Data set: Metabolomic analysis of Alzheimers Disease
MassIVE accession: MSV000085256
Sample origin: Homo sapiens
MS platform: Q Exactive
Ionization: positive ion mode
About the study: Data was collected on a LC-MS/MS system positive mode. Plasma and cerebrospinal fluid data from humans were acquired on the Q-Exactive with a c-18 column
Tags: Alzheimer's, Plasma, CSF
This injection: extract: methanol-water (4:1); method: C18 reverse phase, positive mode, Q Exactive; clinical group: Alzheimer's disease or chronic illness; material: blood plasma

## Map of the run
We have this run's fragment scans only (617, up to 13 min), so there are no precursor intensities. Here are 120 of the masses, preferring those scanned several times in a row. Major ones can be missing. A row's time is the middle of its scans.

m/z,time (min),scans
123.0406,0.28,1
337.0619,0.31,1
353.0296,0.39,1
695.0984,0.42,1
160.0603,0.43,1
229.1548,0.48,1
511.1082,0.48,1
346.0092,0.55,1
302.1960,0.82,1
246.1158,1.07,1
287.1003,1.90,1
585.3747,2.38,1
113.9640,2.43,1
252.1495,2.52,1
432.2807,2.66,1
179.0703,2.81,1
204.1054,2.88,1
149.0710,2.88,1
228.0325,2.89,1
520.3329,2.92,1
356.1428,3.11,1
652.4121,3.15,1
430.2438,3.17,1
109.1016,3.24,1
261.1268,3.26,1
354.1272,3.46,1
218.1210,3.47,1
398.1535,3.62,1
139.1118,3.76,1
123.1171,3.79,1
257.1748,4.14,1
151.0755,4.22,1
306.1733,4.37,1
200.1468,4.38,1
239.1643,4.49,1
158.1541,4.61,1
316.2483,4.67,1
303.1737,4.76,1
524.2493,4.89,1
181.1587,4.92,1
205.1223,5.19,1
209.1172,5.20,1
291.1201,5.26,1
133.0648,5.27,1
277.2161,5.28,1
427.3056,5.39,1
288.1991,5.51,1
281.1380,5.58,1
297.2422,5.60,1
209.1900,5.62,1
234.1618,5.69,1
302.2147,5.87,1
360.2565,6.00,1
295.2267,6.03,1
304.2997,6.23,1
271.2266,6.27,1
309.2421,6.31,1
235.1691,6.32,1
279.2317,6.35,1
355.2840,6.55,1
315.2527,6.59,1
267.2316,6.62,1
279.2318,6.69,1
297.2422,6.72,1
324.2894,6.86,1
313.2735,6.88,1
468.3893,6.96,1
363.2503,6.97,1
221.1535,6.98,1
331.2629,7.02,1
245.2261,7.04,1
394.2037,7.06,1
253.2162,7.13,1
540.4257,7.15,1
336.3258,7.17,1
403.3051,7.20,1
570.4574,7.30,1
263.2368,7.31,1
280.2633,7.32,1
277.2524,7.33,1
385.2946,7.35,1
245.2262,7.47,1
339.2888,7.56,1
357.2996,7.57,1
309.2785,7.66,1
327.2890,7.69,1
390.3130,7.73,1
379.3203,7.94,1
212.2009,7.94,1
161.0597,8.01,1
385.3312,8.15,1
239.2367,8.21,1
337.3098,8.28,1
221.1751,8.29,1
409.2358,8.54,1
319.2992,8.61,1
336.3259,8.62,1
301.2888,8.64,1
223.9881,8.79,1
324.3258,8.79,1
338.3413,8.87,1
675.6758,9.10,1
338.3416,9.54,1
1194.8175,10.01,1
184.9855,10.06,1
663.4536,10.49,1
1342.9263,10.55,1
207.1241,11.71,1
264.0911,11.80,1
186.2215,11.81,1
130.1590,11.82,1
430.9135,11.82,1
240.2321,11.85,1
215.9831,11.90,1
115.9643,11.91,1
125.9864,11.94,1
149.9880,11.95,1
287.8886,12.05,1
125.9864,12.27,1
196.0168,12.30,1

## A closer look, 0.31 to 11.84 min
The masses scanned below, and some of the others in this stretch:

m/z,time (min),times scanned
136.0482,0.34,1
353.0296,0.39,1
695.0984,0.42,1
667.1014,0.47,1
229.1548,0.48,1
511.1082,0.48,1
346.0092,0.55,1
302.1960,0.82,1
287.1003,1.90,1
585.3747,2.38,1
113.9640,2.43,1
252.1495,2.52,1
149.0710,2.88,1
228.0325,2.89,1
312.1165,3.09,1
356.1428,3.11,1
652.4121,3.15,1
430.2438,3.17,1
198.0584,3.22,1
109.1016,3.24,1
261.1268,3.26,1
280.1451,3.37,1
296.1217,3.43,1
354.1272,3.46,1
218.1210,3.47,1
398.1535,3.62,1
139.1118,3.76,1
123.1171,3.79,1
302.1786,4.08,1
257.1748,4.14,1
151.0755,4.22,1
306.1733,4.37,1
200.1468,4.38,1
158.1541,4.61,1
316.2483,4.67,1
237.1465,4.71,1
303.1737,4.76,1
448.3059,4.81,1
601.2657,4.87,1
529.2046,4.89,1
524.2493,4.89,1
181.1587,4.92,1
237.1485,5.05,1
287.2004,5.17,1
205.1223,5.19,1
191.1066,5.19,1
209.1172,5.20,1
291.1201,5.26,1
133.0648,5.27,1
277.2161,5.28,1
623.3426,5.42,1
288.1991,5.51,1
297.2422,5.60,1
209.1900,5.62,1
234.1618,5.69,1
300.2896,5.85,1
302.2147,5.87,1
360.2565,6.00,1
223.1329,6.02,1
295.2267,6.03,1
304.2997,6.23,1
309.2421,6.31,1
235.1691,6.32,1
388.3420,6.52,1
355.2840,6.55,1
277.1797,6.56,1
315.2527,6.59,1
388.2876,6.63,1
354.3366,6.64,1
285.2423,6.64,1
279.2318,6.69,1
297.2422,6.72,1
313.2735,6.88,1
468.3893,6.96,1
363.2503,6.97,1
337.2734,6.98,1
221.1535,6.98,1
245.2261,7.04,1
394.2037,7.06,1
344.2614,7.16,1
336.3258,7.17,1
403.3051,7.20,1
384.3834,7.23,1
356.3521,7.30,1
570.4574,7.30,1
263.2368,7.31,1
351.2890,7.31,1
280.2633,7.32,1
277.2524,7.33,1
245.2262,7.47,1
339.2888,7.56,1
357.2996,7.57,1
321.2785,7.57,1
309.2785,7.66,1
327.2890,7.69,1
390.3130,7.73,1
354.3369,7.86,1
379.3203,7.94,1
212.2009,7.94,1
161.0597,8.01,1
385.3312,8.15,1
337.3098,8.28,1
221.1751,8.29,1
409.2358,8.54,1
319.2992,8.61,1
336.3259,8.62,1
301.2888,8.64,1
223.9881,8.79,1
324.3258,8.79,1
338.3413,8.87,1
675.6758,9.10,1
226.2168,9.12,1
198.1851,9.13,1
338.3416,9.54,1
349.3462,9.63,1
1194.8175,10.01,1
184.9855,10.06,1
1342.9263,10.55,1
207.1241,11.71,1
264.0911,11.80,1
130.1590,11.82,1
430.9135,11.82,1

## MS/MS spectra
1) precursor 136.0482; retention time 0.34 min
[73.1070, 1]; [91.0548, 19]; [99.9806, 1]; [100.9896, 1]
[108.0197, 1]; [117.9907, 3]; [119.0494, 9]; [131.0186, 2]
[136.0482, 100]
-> Best ion formula, uncertain: C4H7N3NaO+. Another ion of the same compound would help confirm this.

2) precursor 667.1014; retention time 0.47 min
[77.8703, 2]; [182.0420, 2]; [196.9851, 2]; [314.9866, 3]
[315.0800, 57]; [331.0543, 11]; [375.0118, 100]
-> Ranked ion formulas (unconfirmed): C20H30N4NaO16P2+, score 0.27.

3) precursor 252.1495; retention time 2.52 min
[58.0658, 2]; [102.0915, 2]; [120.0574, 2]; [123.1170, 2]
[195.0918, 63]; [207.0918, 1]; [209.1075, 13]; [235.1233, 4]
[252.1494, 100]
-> Tentatively N-demethylmirtazapine, c1ccc2c(c1)Cc1cccnc1N1CCNCC21 (C16H17N3, [M+H]+).
Candidates for C16H17N3 [M+H]+, with the chance of each:
N-demethylmirtazapine, c1ccc2c(c1)Cc1cccnc1N1CCNCC21, p=67%
Cc1cc2c3ccccc3nc-2c2n1C(C)NCC2, p=9%
other, p=24%
Assigned peaks:
195.0918 = C13H11N2+ (C3H7N lost)
209.1075 = C14H13N2+ (C2H5N lost)
235.1233 = C16H15N2+ (NH3 lost)
252.1494 = C16H18N3+ (precursor)

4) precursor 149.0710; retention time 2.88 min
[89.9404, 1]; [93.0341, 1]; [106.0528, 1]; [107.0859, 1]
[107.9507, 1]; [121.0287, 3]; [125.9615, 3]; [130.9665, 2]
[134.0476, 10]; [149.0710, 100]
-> Best ion formula, uncertain: C8H9N2O+. The call may need more than this one scan.
Candidates for C8H8N2O [M+H]+, with the chance of each:
5-methoxybenzimidazole, COc1ccc2nc[nH]c2c1, p=42%
other, p=58%
Assigned peaks:
93.0341 = C6H5O+ (C2H4N2 lost)
134.0476 = C7H6N2O+•
149.0710 = C8H9N2O+ (precursor)

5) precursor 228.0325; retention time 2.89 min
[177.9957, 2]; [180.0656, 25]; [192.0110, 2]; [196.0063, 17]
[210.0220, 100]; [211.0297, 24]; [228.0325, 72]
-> Ion C9H10NO4S+, likely [M+H]+ of C9H9NO4S; structure open.
Assigned peaks:
180.0656 = C9H10NO3+ (OS lost)
196.0063 = C8H6NO3S+ (CH4O lost)
210.0220 = C9H8NO3S+ (H2O lost)
211.0297 = C9H9NO3S+•
228.0325 = C9H10NO4S+ (precursor)

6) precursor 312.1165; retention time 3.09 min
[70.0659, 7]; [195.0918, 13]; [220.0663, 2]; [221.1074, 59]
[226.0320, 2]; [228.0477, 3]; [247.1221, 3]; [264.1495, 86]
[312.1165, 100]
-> Likely 6-piperazin-1-ylbenzo[b][1,4]benzothiazepine 11-oxide, O=S1c2ccccc2N=C(N2CCNCC2)c2ccccc21 (C17H17N3OS, [M+H]+). Class: Benzothiazepines.
Candidates for C17H17N3OS [M+H]+, with the chance of each:
6-piperazin-1-ylbenzo[b][1,4]benzothiazepine 11-oxide, O=S1c2ccccc2N=C(N2CCNCC2)c2ccccc21, p=77%
other, p=23%
Assigned peaks:
70.0659 = C4H8N+
195.0918 = C13H11N2+
221.1074 = C15H13N2+ (C2H5NOS lost)
264.1495 = C17H18N3+ (OS lost)
312.1165 = C17H18N3OS+ (precursor)

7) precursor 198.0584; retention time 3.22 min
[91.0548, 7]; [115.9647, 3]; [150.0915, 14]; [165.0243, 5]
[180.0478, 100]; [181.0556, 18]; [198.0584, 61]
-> Ion C9H12NO2S+, likely [M+H]+ of C9H11NO2S; structure open.
Assigned peaks:
91.0548 = C7H7+
150.0915 = C9H12NO+ (OS lost)
180.0478 = C9H10NOS+ (H2O lost)
181.0556 = C9H11NOS+•
198.0584 = C9H12NO2S+ (precursor)

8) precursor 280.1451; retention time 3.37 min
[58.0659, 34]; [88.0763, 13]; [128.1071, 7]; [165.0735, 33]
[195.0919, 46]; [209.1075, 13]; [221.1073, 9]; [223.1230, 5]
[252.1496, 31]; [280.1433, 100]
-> Small ions: 128.1071 C7H14NO+, 88.0763 C4H10NO+.

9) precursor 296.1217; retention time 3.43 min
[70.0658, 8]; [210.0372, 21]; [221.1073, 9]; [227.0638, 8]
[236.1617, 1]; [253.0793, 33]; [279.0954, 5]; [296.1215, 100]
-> C17H17N3S, seen as [M+H]+; assigned to c1ccc2c(c1)N=C(N1CCNCC1)c1ccccc1S2.
Candidates for C17H17N3S [M+H]+, with the chance of each:
c1ccc2c(c1)N=C(N1CCNCC1)c1ccccc1S2, p=98%
other, p=2%
Assigned peaks:
70.0658 = C4H8N+
210.0372 = C13H8NS+ (C4H10N2 lost)
221.1073 = C15H13N2+ (C2H5NS lost)
227.0638 = C13H11N2S+ (C4H7N lost)
279.0954 = C17H15N2S+ (NH3 lost)
296.1215 = C17H18N3S+ (precursor)

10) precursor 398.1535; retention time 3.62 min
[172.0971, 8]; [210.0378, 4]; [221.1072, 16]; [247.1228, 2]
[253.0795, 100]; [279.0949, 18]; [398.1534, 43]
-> Likely O=C(O)COCCN1CCN(C2=Nc3ccccc3Sc3ccccc32)CC1 (C21H23N3O3S, [M+H]+).
Candidates for C21H23N3O3S [M+H]+, with the chance of each:
O=C(O)COCCN1CCN(C2=Nc3ccccc3Sc3ccccc32)CC1, p=75%
other, p=25%
Assigned peaks:
172.0971 = C8H14NO3+
210.0378 = C13H8NS+
221.1072 = C15H13N2+
253.0795 = C15H13N2S+
398.1534 = C21H24N3O3S+ (precursor)

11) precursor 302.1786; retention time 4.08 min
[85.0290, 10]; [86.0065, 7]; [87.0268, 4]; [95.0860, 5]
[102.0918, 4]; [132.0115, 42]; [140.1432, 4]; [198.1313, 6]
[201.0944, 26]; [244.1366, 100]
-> Ion C15H28NO3S+, likely [M+H]+ of C15H27NO3S; structure open. Class: Carboxylic acids and derivatives.
Assigned peaks:
85.0290 = C4H5O2+
86.0065 = C3H4NS+
87.0268 = C4H7S+
95.0860 = C7H11+
132.0115 = C4H6NO2S+
140.1432 = C9H18N+
198.1313 = C11H20NS+
201.0944 = C10H17O2S+
244.1366 = C12H22NO2S+ (C3H6O lost)

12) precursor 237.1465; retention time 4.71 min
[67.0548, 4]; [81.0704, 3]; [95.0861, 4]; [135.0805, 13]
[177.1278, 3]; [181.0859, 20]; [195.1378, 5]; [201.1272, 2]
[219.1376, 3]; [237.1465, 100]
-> Best ion formula, uncertain: C12H22NaO3+. Another ion of the same compound would help confirm this.
Assigned peaks:
67.0548 = C5H7+
81.0704 = C6H9+
95.0861 = C7H11+
135.0805 = C9H11O+
177.1278 = C12H17O+
195.1378 = C12H19O2+
237.1465 = C12H22NaO3+ (precursor)

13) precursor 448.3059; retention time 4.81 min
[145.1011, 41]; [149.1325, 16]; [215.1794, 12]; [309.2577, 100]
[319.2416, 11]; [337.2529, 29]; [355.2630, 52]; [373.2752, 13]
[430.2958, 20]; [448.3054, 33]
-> Ion C26H42NO5+, likely [M+H]+ of C26H41NO5; structure open.

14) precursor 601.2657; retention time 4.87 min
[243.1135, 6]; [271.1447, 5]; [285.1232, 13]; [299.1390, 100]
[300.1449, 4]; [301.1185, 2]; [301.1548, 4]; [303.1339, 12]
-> Ion formula C33H37N4O7+; adduct and structure open.

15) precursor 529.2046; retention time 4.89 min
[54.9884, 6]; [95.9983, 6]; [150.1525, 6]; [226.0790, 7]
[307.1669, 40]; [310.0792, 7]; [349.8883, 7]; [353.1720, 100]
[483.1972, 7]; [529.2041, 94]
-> Best ion formula, uncertain: C26H34NaO10+. This scan alone may not settle the call.

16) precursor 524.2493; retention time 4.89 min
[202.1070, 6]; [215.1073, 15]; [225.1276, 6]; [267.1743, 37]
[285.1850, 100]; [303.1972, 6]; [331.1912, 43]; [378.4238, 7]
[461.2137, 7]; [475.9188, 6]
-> Ion C26H38NO10+, likely [M+NH4]+ of C26H34O10; structure open.
Assigned peaks:
215.1073 = C14H15O2+
225.1276 = C16H17O+
267.1743 = C19H23O+
285.1850 = C19H25O2+
303.1972 = C19H27O3+
331.1912 = C20H27O4+

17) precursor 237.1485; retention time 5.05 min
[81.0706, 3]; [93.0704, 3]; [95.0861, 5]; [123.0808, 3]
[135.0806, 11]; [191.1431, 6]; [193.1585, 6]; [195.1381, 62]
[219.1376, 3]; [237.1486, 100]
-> Ion formula C14H21O3+; adduct and structure open.
Assigned peaks:
81.0706 = C6H9+
93.0704 = C7H9+
95.0861 = C7H11+
123.0808 = C8H11O+
135.0806 = C9H11O+
191.1431 = C13H19O+ (CH2O2 lost)
193.1585 = C13H21O+ (CO2 lost)
195.1381 = C12H19O2+ (C2H2O lost)
237.1486 = C14H21O3+ (precursor)

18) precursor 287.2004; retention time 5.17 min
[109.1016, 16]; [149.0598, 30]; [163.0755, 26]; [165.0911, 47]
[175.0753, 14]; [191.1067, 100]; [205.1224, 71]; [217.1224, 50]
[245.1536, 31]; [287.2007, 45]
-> Ion formula C19H27O2+; adduct and structure open. Class: Prenol lipids.
Assigned peaks:
109.1016 = C8H13+
149.0598 = C9H9O2+
163.0755 = C10H11O2+
165.0911 = C10H13O2+
175.0753 = C11H11O2+
191.1067 = C12H15O2+ (C7H12 lost)
205.1224 = C13H17O2+ (C6H10 lost)
217.1224 = C14H17O2+ (C5H10 lost)
245.1536 = C16H21O2+ (C3H6 lost)
287.2007 = C19H27O2+ (precursor)

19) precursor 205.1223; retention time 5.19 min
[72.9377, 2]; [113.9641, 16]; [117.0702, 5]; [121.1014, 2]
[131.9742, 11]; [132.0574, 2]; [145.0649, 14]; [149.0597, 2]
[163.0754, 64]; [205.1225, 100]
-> Best ion formula, uncertain: C13H17O2+.
Assigned peaks:
117.0702 = C9H9+ (C4H8O2 lost)
145.0649 = C10H9O+ (C3H8O lost)
163.0754 = C10H11O2+ (C3H6 lost)
205.1225 = C13H17O2+ (precursor)

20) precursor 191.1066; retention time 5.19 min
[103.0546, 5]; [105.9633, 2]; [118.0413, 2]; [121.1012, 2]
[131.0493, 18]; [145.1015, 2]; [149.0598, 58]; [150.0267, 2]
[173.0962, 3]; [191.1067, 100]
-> Ion formula C12H15O2+; adduct and structure open.
Assigned peaks:
103.0546 = C8H7+ (C4H8O2 lost)
131.0493 = C9H7O+ (C3H8O lost)
149.0598 = C9H9O2+ (C3H6 lost)
173.0962 = C12H13O+ (H2O lost)
191.1067 = C12H15O2+ (precursor)

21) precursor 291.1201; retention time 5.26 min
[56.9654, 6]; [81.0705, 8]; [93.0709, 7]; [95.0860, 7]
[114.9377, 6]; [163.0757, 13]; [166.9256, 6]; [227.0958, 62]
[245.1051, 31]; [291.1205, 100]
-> Best ion formula, uncertain: C14H20NaO5+. This scan alone may not settle the call.

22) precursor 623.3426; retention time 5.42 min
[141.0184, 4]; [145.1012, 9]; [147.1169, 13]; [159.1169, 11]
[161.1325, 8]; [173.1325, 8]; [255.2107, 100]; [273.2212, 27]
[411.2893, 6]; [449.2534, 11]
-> Ion C33H51O11+, likely [M+H]+ of C33H50O11; structure open.
Candidates for C33H50O11 [M+H]+, with the chance of each:
CC1C2C(CC3C4CCC5CC(OC6OC(C(=O)O)C(O)C(O)C6O)CCC5(C)C4CCC32C)OC12CCC(C(=O)O)CO2 (in silico), p=12%
other, p=88%
Assigned peaks:
141.0184 = C6H5O4+
145.1012 = C11H13+
147.1169 = C11H15+
159.1169 = C12H15+
161.1325 = C12H17+
173.1325 = C13H17+
255.2107 = C19H27+

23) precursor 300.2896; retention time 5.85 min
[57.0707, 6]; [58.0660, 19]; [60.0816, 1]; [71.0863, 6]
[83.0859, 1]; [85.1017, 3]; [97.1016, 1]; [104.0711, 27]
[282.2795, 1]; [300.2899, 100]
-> Ion formula C18H38NO2+; adduct and structure open.
Candidates, with the chance of each:
laurcetium, CCCCCCCCCCCC[N+](C)(C)CC(=O)OCC as [M]+, p=6%
carboxymethyl-dimethyl-tetradecylazanium, CCCCCCCCCCCCCC[N+](C)(C)CC(=O)O as [M+H]+, p=4%
other, p=90%
Assigned peaks:
57.0707 = C4H9+
58.0660 = C3H8N+
60.0816 = C3H10N+
71.0863 = C5H11+
85.1017 = C6H13+
104.0711 = C4H10NO2+
300.2899 = C18H38NO2+ (precursor)

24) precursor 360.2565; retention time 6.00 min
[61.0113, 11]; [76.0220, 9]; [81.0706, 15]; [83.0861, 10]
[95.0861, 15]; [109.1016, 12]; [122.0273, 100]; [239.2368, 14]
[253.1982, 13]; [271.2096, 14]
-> Best ion formula, uncertain: C19H38NO3S+. Class: Carboxylic acids and derivatives.
Assigned peaks:
61.0113 = C2H5S+
76.0220 = C2H6NS+
81.0706 = C6H9+
83.0861 = C6H11+
95.0861 = C7H11+
109.1016 = C8H13+
122.0273 = C3H8NO2S+
271.2096 = C16H31OS+ (C3H7NO2 lost)

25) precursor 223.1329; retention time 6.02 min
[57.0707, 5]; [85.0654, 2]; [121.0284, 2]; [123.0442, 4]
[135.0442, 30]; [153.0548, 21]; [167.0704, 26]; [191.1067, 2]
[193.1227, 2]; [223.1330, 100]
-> Ion formula C13H19O3+; adduct and structure open.
Assigned peaks:
57.0707 = C4H9+
85.0654 = C5H9O+
121.0284 = C7H5O2+
123.0442 = C7H7O2+
135.0442 = C8H7O2+ (C5H12O lost)
153.0548 = C8H9O3+ (C5H10 lost)
167.0704 = C9H11O3+ (C4H8 lost)
191.1067 = C12H15O2+ (CH4O lost)
193.1227 = C12H17O2+ (CH2O lost)
223.1330 = C13H19O3+ (precursor)

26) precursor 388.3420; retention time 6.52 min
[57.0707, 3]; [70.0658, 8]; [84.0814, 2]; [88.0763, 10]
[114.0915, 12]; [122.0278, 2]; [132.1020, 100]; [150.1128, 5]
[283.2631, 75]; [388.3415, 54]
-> Ion C22H46NO4+, likely [M+H]+ of C22H45NO4; structure open.
Candidates for C22H45NO4 [M+H]+, with the chance of each:
2-[bis(2-hydroxyethyl)amino]ethyl hexadecanoate, CCCCCCCCCCCCCCCC(=O)OCCN(CCO)CCO, p=43%
other, p=57%
Assigned peaks:
70.0658 = C4H8N+
88.0763 = C4H10NO+
114.0915 = C6H12NO+
132.1020 = C6H14NO2+
150.1128 = C6H16NO3+
388.3415 = C22H46NO4+ (precursor)

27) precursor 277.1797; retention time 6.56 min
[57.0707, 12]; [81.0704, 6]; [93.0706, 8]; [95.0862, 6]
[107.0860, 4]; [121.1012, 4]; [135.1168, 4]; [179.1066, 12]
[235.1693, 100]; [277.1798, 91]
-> Ion formula C17H25O3+; adduct and structure open.
Assigned peaks:
57.0707 = C4H9+
81.0704 = C6H9+
93.0706 = C7H9+
95.0862 = C7H11+
121.1012 = C9H13+
135.1168 = C10H15+
179.1066 = C11H15O2+ (C6H10O lost)
235.1693 = C15H23O2+ (C2H2O lost)
277.1798 = C17H25O3+ (precursor)

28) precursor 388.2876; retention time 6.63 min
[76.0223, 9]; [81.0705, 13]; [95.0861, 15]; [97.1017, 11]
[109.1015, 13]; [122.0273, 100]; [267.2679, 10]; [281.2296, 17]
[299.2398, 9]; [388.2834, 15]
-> Best ion formula, uncertain: C21H42NO3S+.
Candidates for C21H41NO3S [M+H]+, with the chance of each:
2-(octadecanoylamino)-3-sulfanylpropanoic acid, CCCCCCCCCCCCCCCCCC(=O)NC(CS)C(=O)O, p=44%
other, p=56%
Assigned peaks:
76.0223 = C2H6NS+
81.0705 = C6H9+
95.0861 = C7H11+
97.1017 = C7H13+
109.1015 = C8H13+
122.0273 = C3H8NO2S+

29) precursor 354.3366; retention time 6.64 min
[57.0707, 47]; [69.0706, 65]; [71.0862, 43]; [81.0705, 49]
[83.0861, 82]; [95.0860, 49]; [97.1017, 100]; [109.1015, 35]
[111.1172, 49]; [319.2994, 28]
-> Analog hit: FA 22:1 amide | [M+H]+ | delta +15.9949 | +O. Ion C22H44NO2+, neutral C22H43NO2. The scaffold is a hypothesis.
Assigned peaks:
57.0707 = C4H9+
69.0706 = C5H9+
71.0862 = C5H11+
81.0705 = C6H9+
83.0861 = C6H11+
95.0860 = C7H11+
97.1017 = C7H13+
109.1015 = C8H13+
111.1172 = C8H15+

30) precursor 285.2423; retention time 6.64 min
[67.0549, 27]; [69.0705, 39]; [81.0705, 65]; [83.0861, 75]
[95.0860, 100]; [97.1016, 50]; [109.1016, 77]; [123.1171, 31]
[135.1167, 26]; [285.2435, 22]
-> Ion formula C17H33O3+; adduct and structure open.
Assigned peaks:
67.0549 = C5H7+
69.0705 = C5H9+
81.0705 = C6H9+
83.0861 = C6H11+
95.0860 = C7H11+
97.1016 = C7H13+
109.1016 = C8H13+
123.1171 = C9H15+
135.1167 = C10H15+
285.2435 = C17H33O3+ (precursor)

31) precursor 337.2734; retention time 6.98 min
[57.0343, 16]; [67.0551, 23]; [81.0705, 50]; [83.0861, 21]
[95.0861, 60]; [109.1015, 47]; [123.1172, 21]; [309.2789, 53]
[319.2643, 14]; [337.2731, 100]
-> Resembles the [M+H]+ spectrum of FA 20:2 (m/z 309.2788); the precursor differs by +CO. Likely C21H36O3, observed as [M+H]+. Treat the relationship as a lead only.
Assigned peaks:
67.0551 = C5H7+
81.0705 = C6H9+
83.0861 = C6H11+
95.0861 = C7H11+
109.1015 = C8H13+
123.1172 = C9H15+
319.2643 = C21H35O2+ (H2O lost)
337.2731 = C21H37O3+ (precursor)

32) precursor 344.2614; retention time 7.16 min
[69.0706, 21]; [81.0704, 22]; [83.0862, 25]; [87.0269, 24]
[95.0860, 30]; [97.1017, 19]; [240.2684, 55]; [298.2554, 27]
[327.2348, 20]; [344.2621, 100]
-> Ion C19H38NO2S+, likely [M+H]+ of C19H37NO2S; structure open.
Candidates for C19H37NO2S [M+H]+, with the chance of each:
CCCCCCCCCCCCCCCC1NC(C(=O)O)CS1 (in silico), p=21%
other, p=79%
Assigned peaks:
69.0706 = C5H9+
81.0704 = C6H9+
83.0862 = C6H11+
87.0269 = C4H7S+
95.0860 = C7H11+
97.1017 = C7H13+
240.2684 = C16H34N+
344.2621 = C19H38NO2S+ (precursor)

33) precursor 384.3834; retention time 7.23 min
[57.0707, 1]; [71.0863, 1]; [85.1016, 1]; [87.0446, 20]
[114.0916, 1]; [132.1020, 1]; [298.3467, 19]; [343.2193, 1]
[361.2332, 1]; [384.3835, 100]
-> Ion formula C24H50NO2+; adduct and structure open.
Candidates for C24H50NO2 [M]+, with the chance of each:
3-carboxypropyl-dimethyl-octadecylazanium, CCCCCCCCCCCCCCCCCC[N+](C)(C)CCCC(=O)O, p=12%
other, p=88%
Assigned peaks:
85.1016 = C6H13+
87.0446 = C4H7O2+
114.0916 = C6H12NO+
132.1020 = C6H14NO2+
384.3835 = C24H50NO2+ (precursor)

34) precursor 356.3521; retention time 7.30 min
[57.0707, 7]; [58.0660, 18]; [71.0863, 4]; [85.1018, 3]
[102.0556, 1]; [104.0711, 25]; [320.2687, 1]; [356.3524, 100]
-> Ion formula C22H46NO2+; adduct and structure open. Class: Carboxylic acids and derivatives.
Candidates for C22H45NO2 [M+H]+, with the chance of each:
carboxymethyl-dimethyl-octadecylazanium, CCCCCCCCCCCCCCCCCC[N+](C)(C)CC(=O)[O-], p=45%
other, p=55%
Assigned peaks:
57.0707 = C4H9+
58.0660 = C3H8N+
71.0863 = C5H11+
85.1018 = C6H13+
104.0711 = C4H10NO2+
356.3524 = C22H46NO2+ (precursor)

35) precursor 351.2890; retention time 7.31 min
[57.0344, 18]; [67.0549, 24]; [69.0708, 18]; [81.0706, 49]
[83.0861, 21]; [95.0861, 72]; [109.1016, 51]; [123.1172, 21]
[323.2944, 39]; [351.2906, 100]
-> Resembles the [M+H]+ spectrum of FA 20:2 (m/z 309.2788); the precursor differs by +C2H2O. Formula C22H38O3, [M+H]+. The scaffold is a hypothesis.
Assigned peaks:
67.0549 = C5H7+
81.0706 = C6H9+
83.0861 = C6H11+
95.0861 = C7H11+
109.1016 = C8H13+
123.1172 = C9H15+
351.2906 = C22H39O3+ (precursor)

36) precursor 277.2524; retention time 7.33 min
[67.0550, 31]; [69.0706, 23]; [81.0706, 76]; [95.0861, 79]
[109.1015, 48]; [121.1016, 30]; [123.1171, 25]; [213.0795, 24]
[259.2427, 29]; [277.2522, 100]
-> Ion formula C19H33O+; adduct and structure open.
Assigned peaks:
67.0550 = C5H7+
69.0706 = C5H9+
81.0706 = C6H9+
95.0861 = C7H11+
109.1015 = C8H13+
121.1016 = C9H13+
123.1171 = C9H15+
259.2427 = C19H31+ (H2O lost)
277.2522 = C19H33O+ (precursor)

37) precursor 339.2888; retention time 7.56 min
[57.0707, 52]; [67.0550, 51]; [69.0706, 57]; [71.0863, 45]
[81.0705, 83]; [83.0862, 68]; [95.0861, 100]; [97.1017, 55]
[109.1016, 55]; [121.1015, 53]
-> Ion C21H39O3+, likely [M+H-H2O]+ of C21H40O4; structure open.
Assigned peaks:
57.0707 = C4H9+
67.0550 = C5H7+
69.0706 = C5H9+
71.0863 = C5H11+
81.0705 = C6H9+
83.0862 = C6H11+
95.0861 = C7H11+
97.1017 = C7H13+
109.1016 = C8H13+
121.1015 = C9H13+

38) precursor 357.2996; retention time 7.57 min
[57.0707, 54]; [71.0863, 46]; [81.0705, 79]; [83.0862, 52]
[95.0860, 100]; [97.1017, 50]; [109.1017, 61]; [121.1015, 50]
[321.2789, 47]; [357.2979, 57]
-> Elutes with scan 37, and together they fit one molecule, C21H40O4, as [M+H-H2O]+ there and [M+H]+ here. C21H40O4, [M+H]+: MG 18:1 or an isomer (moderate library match).
Assigned peaks:
57.0707 = C4H9+
71.0863 = C5H11+
81.0705 = C6H9+
83.0862 = C6H11+
95.0860 = C7H11+
97.1017 = C7H13+
109.1017 = C8H13+
121.1015 = C9H13+
357.2979 = C21H41O4+ (precursor)

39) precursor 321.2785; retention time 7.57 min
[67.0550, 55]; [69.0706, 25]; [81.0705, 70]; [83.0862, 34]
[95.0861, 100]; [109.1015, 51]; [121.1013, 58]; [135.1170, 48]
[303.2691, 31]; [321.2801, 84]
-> Appears at about the same time as scan 38, and the two masses fit one molecule, C21H40O4, as [M+H]+ there and [M+H-2H2O]+ here. The ion is then C21H37O2+.
Assigned peaks:
67.0550 = C5H7+
69.0706 = C5H9+
81.0705 = C6H9+
83.0862 = C6H11+
95.0861 = C7H11+
109.1015 = C8H13+
121.1013 = C9H13+
135.1170 = C10H15+
303.2691 = C21H35O+ (H2O lost)
321.2801 = C21H37O2+ (precursor)

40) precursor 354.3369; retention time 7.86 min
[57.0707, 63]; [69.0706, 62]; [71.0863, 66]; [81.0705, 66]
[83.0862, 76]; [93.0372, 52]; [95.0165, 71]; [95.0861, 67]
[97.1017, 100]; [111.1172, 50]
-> Ion formula C22H44NO2+; adduct and structure open.
Assigned peaks:
57.0707 = C4H9+
69.0706 = C5H9+
71.0863 = C5H11+
81.0705 = C6H9+
83.0862 = C6H11+
95.0861 = C7H11+
97.1017 = C7H13+
111.1172 = C8H15+

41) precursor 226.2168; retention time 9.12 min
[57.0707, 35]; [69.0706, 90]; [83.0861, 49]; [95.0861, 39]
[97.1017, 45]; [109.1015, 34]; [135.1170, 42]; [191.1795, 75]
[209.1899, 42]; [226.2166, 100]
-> Ion formula C14H28NO+; adduct and structure open. Class: Fatty Acyls.
Assigned peaks:
57.0707 = C4H9+
69.0706 = C5H9+
83.0861 = C6H11+
95.0861 = C7H11+
97.1017 = C7H13+
109.1015 = C8H13+
191.1795 = C14H23+ (H2O + NH3 lost)
209.1899 = C14H25O+ (NH3 lost)
226.2166 = C14H28NO+ (precursor)

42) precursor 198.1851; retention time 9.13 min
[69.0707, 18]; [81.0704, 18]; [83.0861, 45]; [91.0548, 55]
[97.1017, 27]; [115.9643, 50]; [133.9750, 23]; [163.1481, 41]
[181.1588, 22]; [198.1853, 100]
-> Ion formula C12H24NO+; adduct and structure open.
Assigned peaks:
69.0707 = C5H9+
81.0704 = C6H9+
83.0861 = C6H11+
91.0548 = C7H7+
97.1017 = C7H13+
163.1481 = C12H19+ (H2O + NH3 lost)
181.1588 = C12H21O+ (NH3 lost)
198.1853 = C12H24NO+ (precursor)

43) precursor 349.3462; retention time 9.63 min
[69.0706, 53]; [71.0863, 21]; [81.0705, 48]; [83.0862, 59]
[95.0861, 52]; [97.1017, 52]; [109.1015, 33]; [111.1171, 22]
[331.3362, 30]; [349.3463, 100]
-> Ion formula C24H45O+; adduct and structure open. Class: Fatty Acyls.
Assigned peaks:
69.0706 = C5H9+
71.0863 = C5H11+
81.0705 = C6H9+
83.0862 = C6H11+
95.0861 = C7H11+
97.1017 = C7H13+
109.1015 = C8H13+
111.1171 = C8H15+
331.3362 = C24H43+ (H2O lost)
349.3463 = C24H45O+ (precursor)

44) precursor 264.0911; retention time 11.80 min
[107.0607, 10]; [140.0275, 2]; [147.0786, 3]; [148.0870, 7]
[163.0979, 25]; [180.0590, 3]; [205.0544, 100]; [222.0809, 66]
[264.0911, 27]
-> Ion C11H14N5OS+; neutral C11H13N5OS, RDBE 8; structure open.
Assigned peaks:
107.0607 = C6H7N2+
148.0870 = C8H10N3+
163.0979 = C8H11N4+
205.0544 = C9H9N4S+ (C2H5NO lost)
222.0809 = C9H12N5S+ (C2H2O lost)
264.0911 = C11H14N5OS+ (precursor)

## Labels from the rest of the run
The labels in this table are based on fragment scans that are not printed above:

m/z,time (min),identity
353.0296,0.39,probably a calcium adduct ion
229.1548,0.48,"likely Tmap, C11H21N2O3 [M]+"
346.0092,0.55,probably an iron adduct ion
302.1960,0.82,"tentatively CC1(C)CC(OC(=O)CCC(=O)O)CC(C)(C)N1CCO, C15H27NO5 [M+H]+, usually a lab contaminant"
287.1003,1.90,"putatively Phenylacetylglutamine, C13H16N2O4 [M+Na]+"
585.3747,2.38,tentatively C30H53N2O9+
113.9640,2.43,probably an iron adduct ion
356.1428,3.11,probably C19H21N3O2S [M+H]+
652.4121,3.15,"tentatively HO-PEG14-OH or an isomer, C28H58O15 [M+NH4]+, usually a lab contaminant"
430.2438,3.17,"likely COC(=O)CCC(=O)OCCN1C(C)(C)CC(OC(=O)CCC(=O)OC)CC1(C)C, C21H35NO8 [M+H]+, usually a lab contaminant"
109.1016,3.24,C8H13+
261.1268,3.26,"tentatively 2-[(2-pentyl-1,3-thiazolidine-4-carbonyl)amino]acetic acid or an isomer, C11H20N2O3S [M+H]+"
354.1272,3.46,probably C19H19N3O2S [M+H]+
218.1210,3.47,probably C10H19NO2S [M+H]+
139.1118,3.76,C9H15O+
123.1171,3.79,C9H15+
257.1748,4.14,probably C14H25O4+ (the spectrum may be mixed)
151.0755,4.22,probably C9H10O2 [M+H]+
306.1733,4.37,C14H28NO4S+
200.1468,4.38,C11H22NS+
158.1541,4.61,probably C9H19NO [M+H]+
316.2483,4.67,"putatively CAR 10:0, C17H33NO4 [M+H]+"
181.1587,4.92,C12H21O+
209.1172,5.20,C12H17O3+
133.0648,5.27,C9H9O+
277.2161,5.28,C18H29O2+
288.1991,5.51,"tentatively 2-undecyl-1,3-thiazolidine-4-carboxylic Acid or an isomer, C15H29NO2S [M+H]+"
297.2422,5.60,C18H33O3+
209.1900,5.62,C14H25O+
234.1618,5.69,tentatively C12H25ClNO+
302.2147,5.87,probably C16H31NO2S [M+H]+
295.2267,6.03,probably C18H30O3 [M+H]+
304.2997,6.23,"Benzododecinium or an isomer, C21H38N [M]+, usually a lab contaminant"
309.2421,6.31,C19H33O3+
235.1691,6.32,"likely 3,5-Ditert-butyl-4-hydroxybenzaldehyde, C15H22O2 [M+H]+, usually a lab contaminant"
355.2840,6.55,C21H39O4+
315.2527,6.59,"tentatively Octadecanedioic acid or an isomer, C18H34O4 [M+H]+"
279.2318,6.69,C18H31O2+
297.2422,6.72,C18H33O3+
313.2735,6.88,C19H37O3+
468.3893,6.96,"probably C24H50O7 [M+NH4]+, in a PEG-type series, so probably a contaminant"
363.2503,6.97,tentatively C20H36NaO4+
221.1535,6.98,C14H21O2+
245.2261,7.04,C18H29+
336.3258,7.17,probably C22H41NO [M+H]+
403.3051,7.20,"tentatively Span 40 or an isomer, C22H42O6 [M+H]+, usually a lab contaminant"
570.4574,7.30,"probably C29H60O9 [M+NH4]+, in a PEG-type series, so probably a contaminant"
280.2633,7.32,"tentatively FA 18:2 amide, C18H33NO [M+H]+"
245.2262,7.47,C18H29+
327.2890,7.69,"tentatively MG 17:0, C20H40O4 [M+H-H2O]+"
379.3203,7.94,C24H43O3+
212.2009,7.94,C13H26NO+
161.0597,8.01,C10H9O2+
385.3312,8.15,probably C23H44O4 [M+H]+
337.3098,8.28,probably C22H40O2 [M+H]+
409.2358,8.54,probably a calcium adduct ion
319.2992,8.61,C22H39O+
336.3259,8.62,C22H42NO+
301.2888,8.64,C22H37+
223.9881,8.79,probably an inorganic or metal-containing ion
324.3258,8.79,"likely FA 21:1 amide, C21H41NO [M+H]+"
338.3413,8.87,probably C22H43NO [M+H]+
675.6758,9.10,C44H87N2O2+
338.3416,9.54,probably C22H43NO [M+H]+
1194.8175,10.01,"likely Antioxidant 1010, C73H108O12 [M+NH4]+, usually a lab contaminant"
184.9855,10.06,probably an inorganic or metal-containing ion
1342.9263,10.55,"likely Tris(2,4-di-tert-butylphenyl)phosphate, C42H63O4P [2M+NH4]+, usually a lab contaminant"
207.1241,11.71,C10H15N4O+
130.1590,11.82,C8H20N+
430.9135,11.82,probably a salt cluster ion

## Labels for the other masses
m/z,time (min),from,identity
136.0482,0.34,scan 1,tentatively C4H7N3NaO+
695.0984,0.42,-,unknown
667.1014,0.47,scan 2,unknown
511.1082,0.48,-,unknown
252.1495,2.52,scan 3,"tentatively N-demethylmirtazapine, C16H17N3 [M+H]+"
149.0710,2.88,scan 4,tentatively C8H9N2O+
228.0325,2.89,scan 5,probably C9H9NO4S [M+H]+
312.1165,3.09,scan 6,"likely 6-piperazin-1-ylbenzo[b][1,4]benzothiazepine 11-oxide, C17H17N3OS [M+H]+"
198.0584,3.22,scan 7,probably C9H11NO2S [M+H]+
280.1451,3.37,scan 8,unknown
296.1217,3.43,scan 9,"c1ccc2c(c1)N=C(N1CCNCC1)c1ccccc1S2, C17H17N3S [M+H]+"
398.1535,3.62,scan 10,"likely O=C(O)COCCN1CCN(C2=Nc3ccccc3Sc3ccccc32)CC1, C21H23N3O3S [M+H]+"
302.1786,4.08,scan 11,probably C15H27NO3S [M+H]+
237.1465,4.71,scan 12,tentatively C12H22NaO3+
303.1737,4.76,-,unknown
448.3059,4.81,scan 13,probably C26H41NO5 [M+H]+
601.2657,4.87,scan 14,probably C33H37N4O7+
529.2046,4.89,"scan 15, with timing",probably [M+Na]+ of the molecule that gives 524.2493 (C26H34O10)
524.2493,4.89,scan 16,probably C26H34O10 [M+NH4]+
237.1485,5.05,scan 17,C14H21O3+
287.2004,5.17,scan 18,C19H27O2+
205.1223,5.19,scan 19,tentatively C13H17O2+
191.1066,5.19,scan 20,C12H15O2+
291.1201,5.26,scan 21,tentatively C14H20NaO5+
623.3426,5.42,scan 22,probably C33H50O11 [M+H]+
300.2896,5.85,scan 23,C18H38NO2+
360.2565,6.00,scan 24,tentatively C19H38NO3S+
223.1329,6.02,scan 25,C13H19O3+
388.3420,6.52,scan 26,probably C22H45NO4 [M+H]+
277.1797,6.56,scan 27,C17H25O3+
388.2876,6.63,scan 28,tentatively C21H42NO3S+
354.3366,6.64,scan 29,probably C22H43NO2 [M+H]+
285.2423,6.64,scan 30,C17H33O3+
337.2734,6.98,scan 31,probably C21H36O3 [M+H]+
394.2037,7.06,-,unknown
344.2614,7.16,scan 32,probably C19H37NO2S [M+H]+
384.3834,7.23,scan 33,C24H50NO2+
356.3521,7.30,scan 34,C22H46NO2+
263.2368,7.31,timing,probably [M+H-NH3]+ of the molecule that gives 280.2633 (tentatively FA 18:2 amide)
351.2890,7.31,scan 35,probably C22H38O3 [M+H]+
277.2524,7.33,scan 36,C19H33O+
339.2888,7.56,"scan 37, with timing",probably [M+H-H2O]+ of the molecule that gives 357.2996 (tentatively MG 18:1 or an isomer)
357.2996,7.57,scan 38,"tentatively MG 18:1 or an isomer, C21H40O4 [M+H]+"
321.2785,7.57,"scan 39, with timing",probably [M+H-2H2O]+ of the molecule that gives 357.2996 (tentatively MG 18:1 or an isomer)
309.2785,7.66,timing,probably [M+H-2H2O]+ of the molecule that gives 327.2890 (tentatively MG 17:0)
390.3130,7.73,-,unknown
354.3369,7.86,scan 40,C22H44NO2+
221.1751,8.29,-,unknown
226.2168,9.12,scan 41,C14H28NO+
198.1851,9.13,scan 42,C12H24NO+
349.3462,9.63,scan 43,C24H45O+
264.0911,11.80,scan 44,C11H14N5OS+

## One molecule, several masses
- At 4.89 min, 2 masses probably come from one molecule, C26H34O10: 524.2493 [M+NH4]+ and 529.2046 [M+Na]+.
- At 7.32 min, 2 masses probably come from one molecule, tentatively FA 18:2 amide (C18H33NO): 280.2633 [M+H]+ and 263.2368 [M+H-NH3]+.
- At 7.57 min, 3 masses probably come from one molecule, tentatively MG 18:1 or an isomer (C21H40O4): 357.2996 [M+H]+, 339.2888 [M+H-H2O]+ and 321.2785 [M+H-2H2O]+.
- At 7.69 min, 2 masses probably come from one molecule, tentatively MG 17:0 (C20H40O4): 327.2890 [M+H-H2O]+ and 309.2785 [M+H-2H2O]+.